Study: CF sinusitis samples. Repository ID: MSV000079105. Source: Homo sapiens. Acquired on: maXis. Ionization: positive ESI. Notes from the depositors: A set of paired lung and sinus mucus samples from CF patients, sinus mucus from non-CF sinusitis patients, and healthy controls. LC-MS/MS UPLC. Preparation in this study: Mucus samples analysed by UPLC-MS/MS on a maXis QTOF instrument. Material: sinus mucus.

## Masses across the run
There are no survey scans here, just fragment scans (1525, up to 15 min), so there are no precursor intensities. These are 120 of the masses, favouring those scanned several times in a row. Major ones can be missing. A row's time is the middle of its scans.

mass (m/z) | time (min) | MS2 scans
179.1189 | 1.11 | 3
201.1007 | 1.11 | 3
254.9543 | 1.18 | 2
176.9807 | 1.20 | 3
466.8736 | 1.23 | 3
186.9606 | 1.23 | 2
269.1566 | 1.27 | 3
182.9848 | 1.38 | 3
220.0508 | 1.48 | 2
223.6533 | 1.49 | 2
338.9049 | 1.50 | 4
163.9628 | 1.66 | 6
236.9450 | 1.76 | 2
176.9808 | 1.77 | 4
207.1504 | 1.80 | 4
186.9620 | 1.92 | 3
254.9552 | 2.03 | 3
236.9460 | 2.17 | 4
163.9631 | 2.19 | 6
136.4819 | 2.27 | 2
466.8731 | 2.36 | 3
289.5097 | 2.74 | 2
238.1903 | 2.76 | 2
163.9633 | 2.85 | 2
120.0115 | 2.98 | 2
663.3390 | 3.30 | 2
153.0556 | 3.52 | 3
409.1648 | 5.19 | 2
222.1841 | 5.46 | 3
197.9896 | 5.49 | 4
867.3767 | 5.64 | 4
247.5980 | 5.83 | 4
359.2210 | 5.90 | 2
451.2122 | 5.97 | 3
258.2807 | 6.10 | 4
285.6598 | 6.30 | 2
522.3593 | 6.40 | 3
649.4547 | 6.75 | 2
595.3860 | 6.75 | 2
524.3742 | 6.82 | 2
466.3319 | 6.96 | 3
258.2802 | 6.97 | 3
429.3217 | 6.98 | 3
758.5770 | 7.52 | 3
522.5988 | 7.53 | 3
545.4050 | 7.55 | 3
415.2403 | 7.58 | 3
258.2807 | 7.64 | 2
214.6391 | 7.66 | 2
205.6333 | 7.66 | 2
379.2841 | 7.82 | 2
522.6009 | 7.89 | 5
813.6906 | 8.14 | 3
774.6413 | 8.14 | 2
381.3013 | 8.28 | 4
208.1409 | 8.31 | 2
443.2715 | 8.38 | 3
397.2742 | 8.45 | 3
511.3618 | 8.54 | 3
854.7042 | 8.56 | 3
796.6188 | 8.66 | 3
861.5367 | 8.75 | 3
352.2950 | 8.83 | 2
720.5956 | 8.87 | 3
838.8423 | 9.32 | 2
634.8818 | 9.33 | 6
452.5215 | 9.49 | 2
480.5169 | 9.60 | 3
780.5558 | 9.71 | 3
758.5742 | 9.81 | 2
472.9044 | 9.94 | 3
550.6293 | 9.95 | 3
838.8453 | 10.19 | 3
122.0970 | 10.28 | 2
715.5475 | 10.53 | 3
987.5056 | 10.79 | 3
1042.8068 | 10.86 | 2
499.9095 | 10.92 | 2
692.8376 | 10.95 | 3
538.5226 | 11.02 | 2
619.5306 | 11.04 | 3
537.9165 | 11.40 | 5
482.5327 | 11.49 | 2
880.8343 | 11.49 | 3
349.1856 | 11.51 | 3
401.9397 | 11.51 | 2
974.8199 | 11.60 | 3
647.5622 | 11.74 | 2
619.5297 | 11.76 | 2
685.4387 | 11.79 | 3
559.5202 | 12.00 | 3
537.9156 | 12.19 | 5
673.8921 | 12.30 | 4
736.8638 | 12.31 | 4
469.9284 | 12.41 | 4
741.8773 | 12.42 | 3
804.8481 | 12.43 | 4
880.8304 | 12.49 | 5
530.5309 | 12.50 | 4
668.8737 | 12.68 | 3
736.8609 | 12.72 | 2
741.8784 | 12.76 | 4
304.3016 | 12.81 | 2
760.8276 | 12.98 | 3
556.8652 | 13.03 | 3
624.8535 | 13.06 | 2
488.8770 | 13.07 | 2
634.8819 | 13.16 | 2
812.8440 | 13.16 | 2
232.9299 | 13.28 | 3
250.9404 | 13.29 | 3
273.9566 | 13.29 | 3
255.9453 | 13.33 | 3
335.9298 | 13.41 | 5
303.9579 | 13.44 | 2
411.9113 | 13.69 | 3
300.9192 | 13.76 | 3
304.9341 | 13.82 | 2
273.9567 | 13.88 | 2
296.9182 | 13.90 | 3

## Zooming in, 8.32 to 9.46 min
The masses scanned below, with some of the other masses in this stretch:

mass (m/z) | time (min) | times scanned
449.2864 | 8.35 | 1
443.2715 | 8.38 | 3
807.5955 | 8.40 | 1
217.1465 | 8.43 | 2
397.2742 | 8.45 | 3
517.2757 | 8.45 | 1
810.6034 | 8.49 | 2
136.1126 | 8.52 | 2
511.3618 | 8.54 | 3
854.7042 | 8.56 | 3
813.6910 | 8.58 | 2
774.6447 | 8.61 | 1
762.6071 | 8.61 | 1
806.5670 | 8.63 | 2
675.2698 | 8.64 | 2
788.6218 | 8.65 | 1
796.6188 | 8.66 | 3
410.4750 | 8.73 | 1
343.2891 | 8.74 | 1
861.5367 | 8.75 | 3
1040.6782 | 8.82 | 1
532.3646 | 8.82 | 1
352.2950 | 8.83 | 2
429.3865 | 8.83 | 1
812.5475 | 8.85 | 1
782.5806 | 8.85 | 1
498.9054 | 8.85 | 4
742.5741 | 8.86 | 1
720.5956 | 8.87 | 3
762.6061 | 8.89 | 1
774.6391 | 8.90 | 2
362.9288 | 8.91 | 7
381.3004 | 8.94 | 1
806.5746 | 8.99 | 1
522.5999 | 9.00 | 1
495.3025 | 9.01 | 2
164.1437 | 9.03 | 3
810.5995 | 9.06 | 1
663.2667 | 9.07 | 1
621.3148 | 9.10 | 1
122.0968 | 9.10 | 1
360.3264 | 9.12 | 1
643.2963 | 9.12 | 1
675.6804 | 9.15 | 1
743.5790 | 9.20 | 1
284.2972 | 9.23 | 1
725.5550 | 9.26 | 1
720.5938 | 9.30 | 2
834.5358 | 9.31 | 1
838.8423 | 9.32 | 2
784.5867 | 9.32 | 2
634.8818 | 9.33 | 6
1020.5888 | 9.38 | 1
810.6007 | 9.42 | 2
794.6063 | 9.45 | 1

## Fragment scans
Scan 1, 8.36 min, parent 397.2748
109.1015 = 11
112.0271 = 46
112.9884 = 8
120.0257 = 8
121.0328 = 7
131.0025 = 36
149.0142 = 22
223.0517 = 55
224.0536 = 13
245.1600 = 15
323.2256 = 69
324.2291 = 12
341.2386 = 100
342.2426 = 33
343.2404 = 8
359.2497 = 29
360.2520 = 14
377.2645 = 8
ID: Best ion formula, uncertain: C21H42KO4+. This ion alone may not settle the call. Some main peaks are unassigned, so the spectrum may be mixed.

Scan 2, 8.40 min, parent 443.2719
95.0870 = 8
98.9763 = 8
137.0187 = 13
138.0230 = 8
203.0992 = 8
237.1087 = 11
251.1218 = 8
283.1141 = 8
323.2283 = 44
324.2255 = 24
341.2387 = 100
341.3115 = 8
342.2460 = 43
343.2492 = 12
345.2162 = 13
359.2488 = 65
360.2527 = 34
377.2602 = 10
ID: Candidate ion formulas, none certain: C21H39N4O4S+ 0.12. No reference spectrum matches.

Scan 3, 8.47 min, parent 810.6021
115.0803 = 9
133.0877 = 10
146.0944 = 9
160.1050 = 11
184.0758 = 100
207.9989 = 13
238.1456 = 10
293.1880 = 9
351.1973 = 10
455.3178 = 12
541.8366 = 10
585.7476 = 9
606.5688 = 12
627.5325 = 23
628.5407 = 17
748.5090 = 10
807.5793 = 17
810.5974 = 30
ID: Level 3: PC 38:4 | C46H84NO8P | [M+H]+.
Annotated peaks:
m/z 184.0758 C12H10NO+
m/z 238.1456 C13H20NO3+
m/z 293.1880 C14H30O4P+
m/z 351.1973 C23H27O3+
m/z 810.5974 precursor

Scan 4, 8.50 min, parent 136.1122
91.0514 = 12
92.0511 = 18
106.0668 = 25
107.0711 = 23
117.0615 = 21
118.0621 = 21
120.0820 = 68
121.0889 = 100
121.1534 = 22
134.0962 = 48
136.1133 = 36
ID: No confident formula. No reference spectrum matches.

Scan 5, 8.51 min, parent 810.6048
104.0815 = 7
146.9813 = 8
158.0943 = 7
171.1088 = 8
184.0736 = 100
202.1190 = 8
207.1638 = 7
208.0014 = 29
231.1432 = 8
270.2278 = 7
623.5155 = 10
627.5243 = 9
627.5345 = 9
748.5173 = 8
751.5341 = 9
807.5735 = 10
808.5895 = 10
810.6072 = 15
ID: Probably PC 38:4, C46H84NO8P, as [M+H]+.
Annotated peaks:
m/z 184.0736 C5H15NO4P+
m/z 208.0014 C5H7NO6P+
m/z 627.5345 C41H71O4+ (loss of C5H14NO4P)
m/z 751.5341 C43H76O8P+ (loss of C3H9N)
m/z 810.6072 precursor

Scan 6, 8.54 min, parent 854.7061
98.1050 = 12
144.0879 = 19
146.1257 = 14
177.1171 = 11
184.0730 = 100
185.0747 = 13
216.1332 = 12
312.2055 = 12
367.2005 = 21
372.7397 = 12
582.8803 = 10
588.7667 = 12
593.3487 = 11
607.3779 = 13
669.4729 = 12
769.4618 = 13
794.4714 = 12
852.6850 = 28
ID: ether phosphatidylcholine; PC O-42:3; C50H96NO7P; [M+H]+.

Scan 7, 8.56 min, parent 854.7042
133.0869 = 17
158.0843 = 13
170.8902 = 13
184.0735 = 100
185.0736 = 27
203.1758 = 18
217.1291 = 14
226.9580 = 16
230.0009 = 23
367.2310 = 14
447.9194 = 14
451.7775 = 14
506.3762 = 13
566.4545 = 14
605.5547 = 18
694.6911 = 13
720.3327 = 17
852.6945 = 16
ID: [M+H]+ of PC O-42:3, C50H96NO7P (rule-based lipid annotation).
Annotated peaks:
m/z 184.0735 C5H15NO4P+
m/z 566.4545 C30H65NO6P+
m/z 605.5547 C39H73O4+
m/z 694.6911 C48H88NO+

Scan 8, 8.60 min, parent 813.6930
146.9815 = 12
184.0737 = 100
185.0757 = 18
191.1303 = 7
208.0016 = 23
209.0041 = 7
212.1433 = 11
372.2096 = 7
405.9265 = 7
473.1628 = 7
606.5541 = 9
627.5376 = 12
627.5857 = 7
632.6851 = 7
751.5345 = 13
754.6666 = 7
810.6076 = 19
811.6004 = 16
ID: Best ion formula, uncertain: C47H94N2O6P+.
Annotated peaks:
m/z 184.0737 C5H15NO4P+
m/z 208.0016 C5H7NO6P+
m/z 212.1433 C15H18N+
m/z 627.5857 C39H80O3P+ (loss of C8H14N2O3)

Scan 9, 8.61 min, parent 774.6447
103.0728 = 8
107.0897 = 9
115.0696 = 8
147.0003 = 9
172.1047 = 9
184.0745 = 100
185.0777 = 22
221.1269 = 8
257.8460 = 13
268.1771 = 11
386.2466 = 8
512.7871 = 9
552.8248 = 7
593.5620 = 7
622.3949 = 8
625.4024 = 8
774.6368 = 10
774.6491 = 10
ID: Lipid: PC O-36:1 (C44H88NO7P, [M+H]+).
Annotated peaks:
m/z 184.0745 C5H15NO4P+
m/z 386.2466 C20H37NO4P+
m/z 774.6368 precursor
m/z 774.6491 precursor

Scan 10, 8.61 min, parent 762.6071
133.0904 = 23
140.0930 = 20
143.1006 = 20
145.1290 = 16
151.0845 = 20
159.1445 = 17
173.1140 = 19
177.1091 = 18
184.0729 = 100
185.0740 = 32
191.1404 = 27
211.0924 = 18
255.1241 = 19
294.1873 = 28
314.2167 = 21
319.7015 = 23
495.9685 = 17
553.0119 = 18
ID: [M+H]+ of PC 34:0, C42H84NO8P (rule-based lipid annotation).
Annotated peaks:
m/z 255.1241 C13H19O5+
m/z 294.1873 C20H24NO+

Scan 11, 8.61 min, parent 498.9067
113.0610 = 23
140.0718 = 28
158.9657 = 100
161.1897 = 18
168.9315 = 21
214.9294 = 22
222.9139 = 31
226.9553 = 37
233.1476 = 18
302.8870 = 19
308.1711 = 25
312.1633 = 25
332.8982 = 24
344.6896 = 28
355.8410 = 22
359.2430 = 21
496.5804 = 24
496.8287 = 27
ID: Likely inorganic or metal-containing ion.

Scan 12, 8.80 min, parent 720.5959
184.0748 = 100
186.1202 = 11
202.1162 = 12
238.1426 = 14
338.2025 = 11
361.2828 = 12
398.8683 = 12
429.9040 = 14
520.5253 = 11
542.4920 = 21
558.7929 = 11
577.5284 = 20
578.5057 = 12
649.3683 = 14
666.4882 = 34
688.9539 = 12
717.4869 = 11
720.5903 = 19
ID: Level 3: PC O-32:0 | C40H82NO7P | [M+H]+.
Annotated peaks:
m/z 184.0748 C5H15NO4P+
m/z 338.2025 C19H31O3P+•
m/z 720.5903 precursor

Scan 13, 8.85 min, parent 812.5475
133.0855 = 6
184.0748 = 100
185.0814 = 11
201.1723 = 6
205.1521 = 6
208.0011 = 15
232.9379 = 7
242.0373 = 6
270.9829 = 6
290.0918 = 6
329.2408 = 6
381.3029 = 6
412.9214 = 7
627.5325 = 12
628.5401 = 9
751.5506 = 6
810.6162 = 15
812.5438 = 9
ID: Tentatively the lipid PS 38:4 (C44H78NO10P, [M+H]+).
Annotated peaks:
m/z 184.0748 C5H15NO4P+
m/z 185.0814 C9H13O4+
m/z 208.0011 C5H7NO6P+
m/z 381.3029 C23H41O4+
m/z 812.5438 precursor

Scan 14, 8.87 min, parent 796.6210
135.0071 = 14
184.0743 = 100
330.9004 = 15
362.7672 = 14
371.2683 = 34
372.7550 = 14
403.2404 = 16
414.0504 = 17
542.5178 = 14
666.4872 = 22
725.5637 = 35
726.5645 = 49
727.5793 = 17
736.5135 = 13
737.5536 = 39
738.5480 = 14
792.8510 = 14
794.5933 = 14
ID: Best ion formula, uncertain: C44H88NNaO7P+. This ion alone may not settle the call.

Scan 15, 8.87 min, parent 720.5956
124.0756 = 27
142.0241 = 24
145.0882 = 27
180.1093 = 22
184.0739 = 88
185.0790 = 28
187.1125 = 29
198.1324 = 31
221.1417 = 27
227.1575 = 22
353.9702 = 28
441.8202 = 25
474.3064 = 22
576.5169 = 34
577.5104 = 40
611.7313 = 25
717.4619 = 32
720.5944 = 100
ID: [M+H]+ of PC O-32:0, C40H82NO7P (rule-based lipid annotation).
Annotated peaks:
m/z 124.0756 C7H10NO+
m/z 184.0739 C5H15NO4P+
m/z 187.1125 C13H15O+
m/z 221.1417 C13H19NO2+•
m/z 576.5169 C33H71NO4P+ (loss of C7H12O3)
m/z 720.5944 precursor

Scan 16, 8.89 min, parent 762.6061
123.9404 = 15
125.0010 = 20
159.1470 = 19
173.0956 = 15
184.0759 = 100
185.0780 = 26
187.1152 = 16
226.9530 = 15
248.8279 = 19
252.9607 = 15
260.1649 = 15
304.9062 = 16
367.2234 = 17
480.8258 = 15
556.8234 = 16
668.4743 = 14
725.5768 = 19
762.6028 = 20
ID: Probably PC 34:0, C42H84NO8P, as [M+H]+.

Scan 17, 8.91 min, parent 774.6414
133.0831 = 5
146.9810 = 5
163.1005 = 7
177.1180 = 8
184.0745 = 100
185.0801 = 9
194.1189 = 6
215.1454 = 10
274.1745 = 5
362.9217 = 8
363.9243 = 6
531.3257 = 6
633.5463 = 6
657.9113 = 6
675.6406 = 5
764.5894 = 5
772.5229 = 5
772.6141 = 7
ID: Likely formula C44H88NO7P ([M+H]+, ion C44H89NO7P+). Likely class: Glycerophospholipids.
Annotated peaks:
m/z 184.0745 C5H15NO4P+
m/z 194.1189 C11H16NO2+

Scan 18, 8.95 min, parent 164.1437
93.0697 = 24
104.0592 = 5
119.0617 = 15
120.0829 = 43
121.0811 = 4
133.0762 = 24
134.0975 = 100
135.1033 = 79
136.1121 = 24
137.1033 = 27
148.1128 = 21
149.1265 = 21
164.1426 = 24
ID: Composition C11H18N+; not identified further. A better scan would help confirm this.

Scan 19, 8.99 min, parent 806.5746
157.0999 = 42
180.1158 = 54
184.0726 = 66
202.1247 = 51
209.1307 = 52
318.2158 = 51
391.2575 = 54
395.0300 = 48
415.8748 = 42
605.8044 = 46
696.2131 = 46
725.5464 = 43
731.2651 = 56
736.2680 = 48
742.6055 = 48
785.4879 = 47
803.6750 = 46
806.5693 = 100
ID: Best ion formula, uncertain: C46H81NO8P+.

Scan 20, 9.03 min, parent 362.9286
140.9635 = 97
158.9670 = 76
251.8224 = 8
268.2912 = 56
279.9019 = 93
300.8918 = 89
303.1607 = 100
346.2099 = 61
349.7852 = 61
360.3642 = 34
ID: Likely salt cluster ion.

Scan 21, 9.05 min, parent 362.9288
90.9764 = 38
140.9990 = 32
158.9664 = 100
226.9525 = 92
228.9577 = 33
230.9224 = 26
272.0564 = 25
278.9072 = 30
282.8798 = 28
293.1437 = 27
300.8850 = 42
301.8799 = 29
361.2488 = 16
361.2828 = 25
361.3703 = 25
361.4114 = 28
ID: Likely salt cluster ion.

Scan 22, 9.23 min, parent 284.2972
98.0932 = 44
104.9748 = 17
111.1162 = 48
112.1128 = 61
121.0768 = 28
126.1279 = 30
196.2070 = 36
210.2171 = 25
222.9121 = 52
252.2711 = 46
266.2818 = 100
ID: Precursor loses CH4O to 252.2711. No confident formula. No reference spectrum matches.

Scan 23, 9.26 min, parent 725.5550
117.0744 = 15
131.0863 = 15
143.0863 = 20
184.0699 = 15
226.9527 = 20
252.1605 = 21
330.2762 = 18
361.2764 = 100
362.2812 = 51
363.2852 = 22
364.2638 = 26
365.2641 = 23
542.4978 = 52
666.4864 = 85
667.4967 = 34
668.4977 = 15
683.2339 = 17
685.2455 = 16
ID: Best ion formula, uncertain: C40H79NaO7P+. This ion alone may not settle the call.

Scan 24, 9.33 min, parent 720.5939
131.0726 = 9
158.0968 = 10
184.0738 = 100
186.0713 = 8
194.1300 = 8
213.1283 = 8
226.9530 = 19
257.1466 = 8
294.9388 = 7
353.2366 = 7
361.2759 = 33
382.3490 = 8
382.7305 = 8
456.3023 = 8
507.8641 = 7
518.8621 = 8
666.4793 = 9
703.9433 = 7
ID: Level 3: PC O-32:0 | C40H82NO7P | [M+H]+.
Annotated peaks:
m/z 158.0968 C11H12N+
m/z 184.0738 C5H15NO4P+
m/z 213.1283 C15H17O+
m/z 361.2759 C23H37O3+
m/z 382.3490 C27H44N+

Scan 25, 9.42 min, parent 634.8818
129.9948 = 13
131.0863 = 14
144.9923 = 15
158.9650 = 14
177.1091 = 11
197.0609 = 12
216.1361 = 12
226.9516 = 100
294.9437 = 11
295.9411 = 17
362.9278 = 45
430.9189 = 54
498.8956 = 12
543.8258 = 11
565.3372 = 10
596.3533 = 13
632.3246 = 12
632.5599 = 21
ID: Likely inorganic or metal-containing ion. A better scan would help confirm this.

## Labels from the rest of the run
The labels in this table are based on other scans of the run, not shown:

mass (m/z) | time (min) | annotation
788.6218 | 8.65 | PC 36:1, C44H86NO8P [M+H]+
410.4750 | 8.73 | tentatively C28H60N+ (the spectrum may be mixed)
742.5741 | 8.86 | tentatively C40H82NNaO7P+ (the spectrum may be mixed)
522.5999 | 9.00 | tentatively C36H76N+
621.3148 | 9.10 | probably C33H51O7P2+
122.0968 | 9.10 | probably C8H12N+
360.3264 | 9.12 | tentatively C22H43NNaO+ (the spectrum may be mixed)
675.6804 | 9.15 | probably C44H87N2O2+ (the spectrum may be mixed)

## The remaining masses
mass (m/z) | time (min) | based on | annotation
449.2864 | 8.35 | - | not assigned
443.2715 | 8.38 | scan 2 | not assigned
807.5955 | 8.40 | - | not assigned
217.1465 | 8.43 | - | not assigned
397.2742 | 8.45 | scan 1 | tentatively C21H42KO4+ (the spectrum may be mixed)
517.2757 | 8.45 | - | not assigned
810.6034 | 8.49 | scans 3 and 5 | PC 38:4, C46H84NO8P [M+H]+
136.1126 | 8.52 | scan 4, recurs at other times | not assigned (perhaps background, or a peak's tail)
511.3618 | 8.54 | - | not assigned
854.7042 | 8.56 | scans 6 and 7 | PC O-42:3, C50H96NO7P [M+H]+
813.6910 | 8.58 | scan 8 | tentatively C47H94N2O6P+
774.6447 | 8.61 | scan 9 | PC O-36:1, C44H88NO7P [M+H]+
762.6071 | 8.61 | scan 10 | PC 34:0, C42H84NO8P [M+H]+
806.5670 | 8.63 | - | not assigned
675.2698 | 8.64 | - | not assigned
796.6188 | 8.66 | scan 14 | tentatively C44H88NNaO7P+
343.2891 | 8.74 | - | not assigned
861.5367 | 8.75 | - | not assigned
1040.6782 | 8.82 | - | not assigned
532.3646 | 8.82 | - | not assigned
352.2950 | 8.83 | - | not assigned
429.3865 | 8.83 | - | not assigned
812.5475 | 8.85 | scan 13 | tentatively PS 38:4, C44H78NO10P [M+H]+
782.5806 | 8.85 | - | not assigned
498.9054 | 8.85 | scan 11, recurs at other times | probably an inorganic or metal-containing ion (perhaps background, or a peak's tail)
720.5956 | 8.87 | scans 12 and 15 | PC O-32:0, C40H82NO7P [M+H]+
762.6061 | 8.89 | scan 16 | likely PC 34:0, C42H84NO8P [M+H]+
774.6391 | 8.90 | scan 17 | probably C44H88NO7P [M+H]+
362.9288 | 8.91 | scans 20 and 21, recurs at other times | probably a salt cluster ion (perhaps background, or a peak's tail)
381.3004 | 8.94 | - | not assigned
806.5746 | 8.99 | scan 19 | tentatively C46H81NO8P+
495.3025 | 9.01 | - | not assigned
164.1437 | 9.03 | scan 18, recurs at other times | probably C11H18N+ (perhaps background, or a peak's tail)
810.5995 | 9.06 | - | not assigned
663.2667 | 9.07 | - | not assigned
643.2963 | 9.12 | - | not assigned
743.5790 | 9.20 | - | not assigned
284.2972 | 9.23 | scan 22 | not assigned
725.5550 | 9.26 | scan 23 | tentatively C40H79NaO7P+
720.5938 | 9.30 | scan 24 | PC O-32:0, C40H82NO7P [M+H]+
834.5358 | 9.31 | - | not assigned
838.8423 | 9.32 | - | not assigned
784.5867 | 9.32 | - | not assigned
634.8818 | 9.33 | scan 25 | probably an inorganic or metal-containing ion
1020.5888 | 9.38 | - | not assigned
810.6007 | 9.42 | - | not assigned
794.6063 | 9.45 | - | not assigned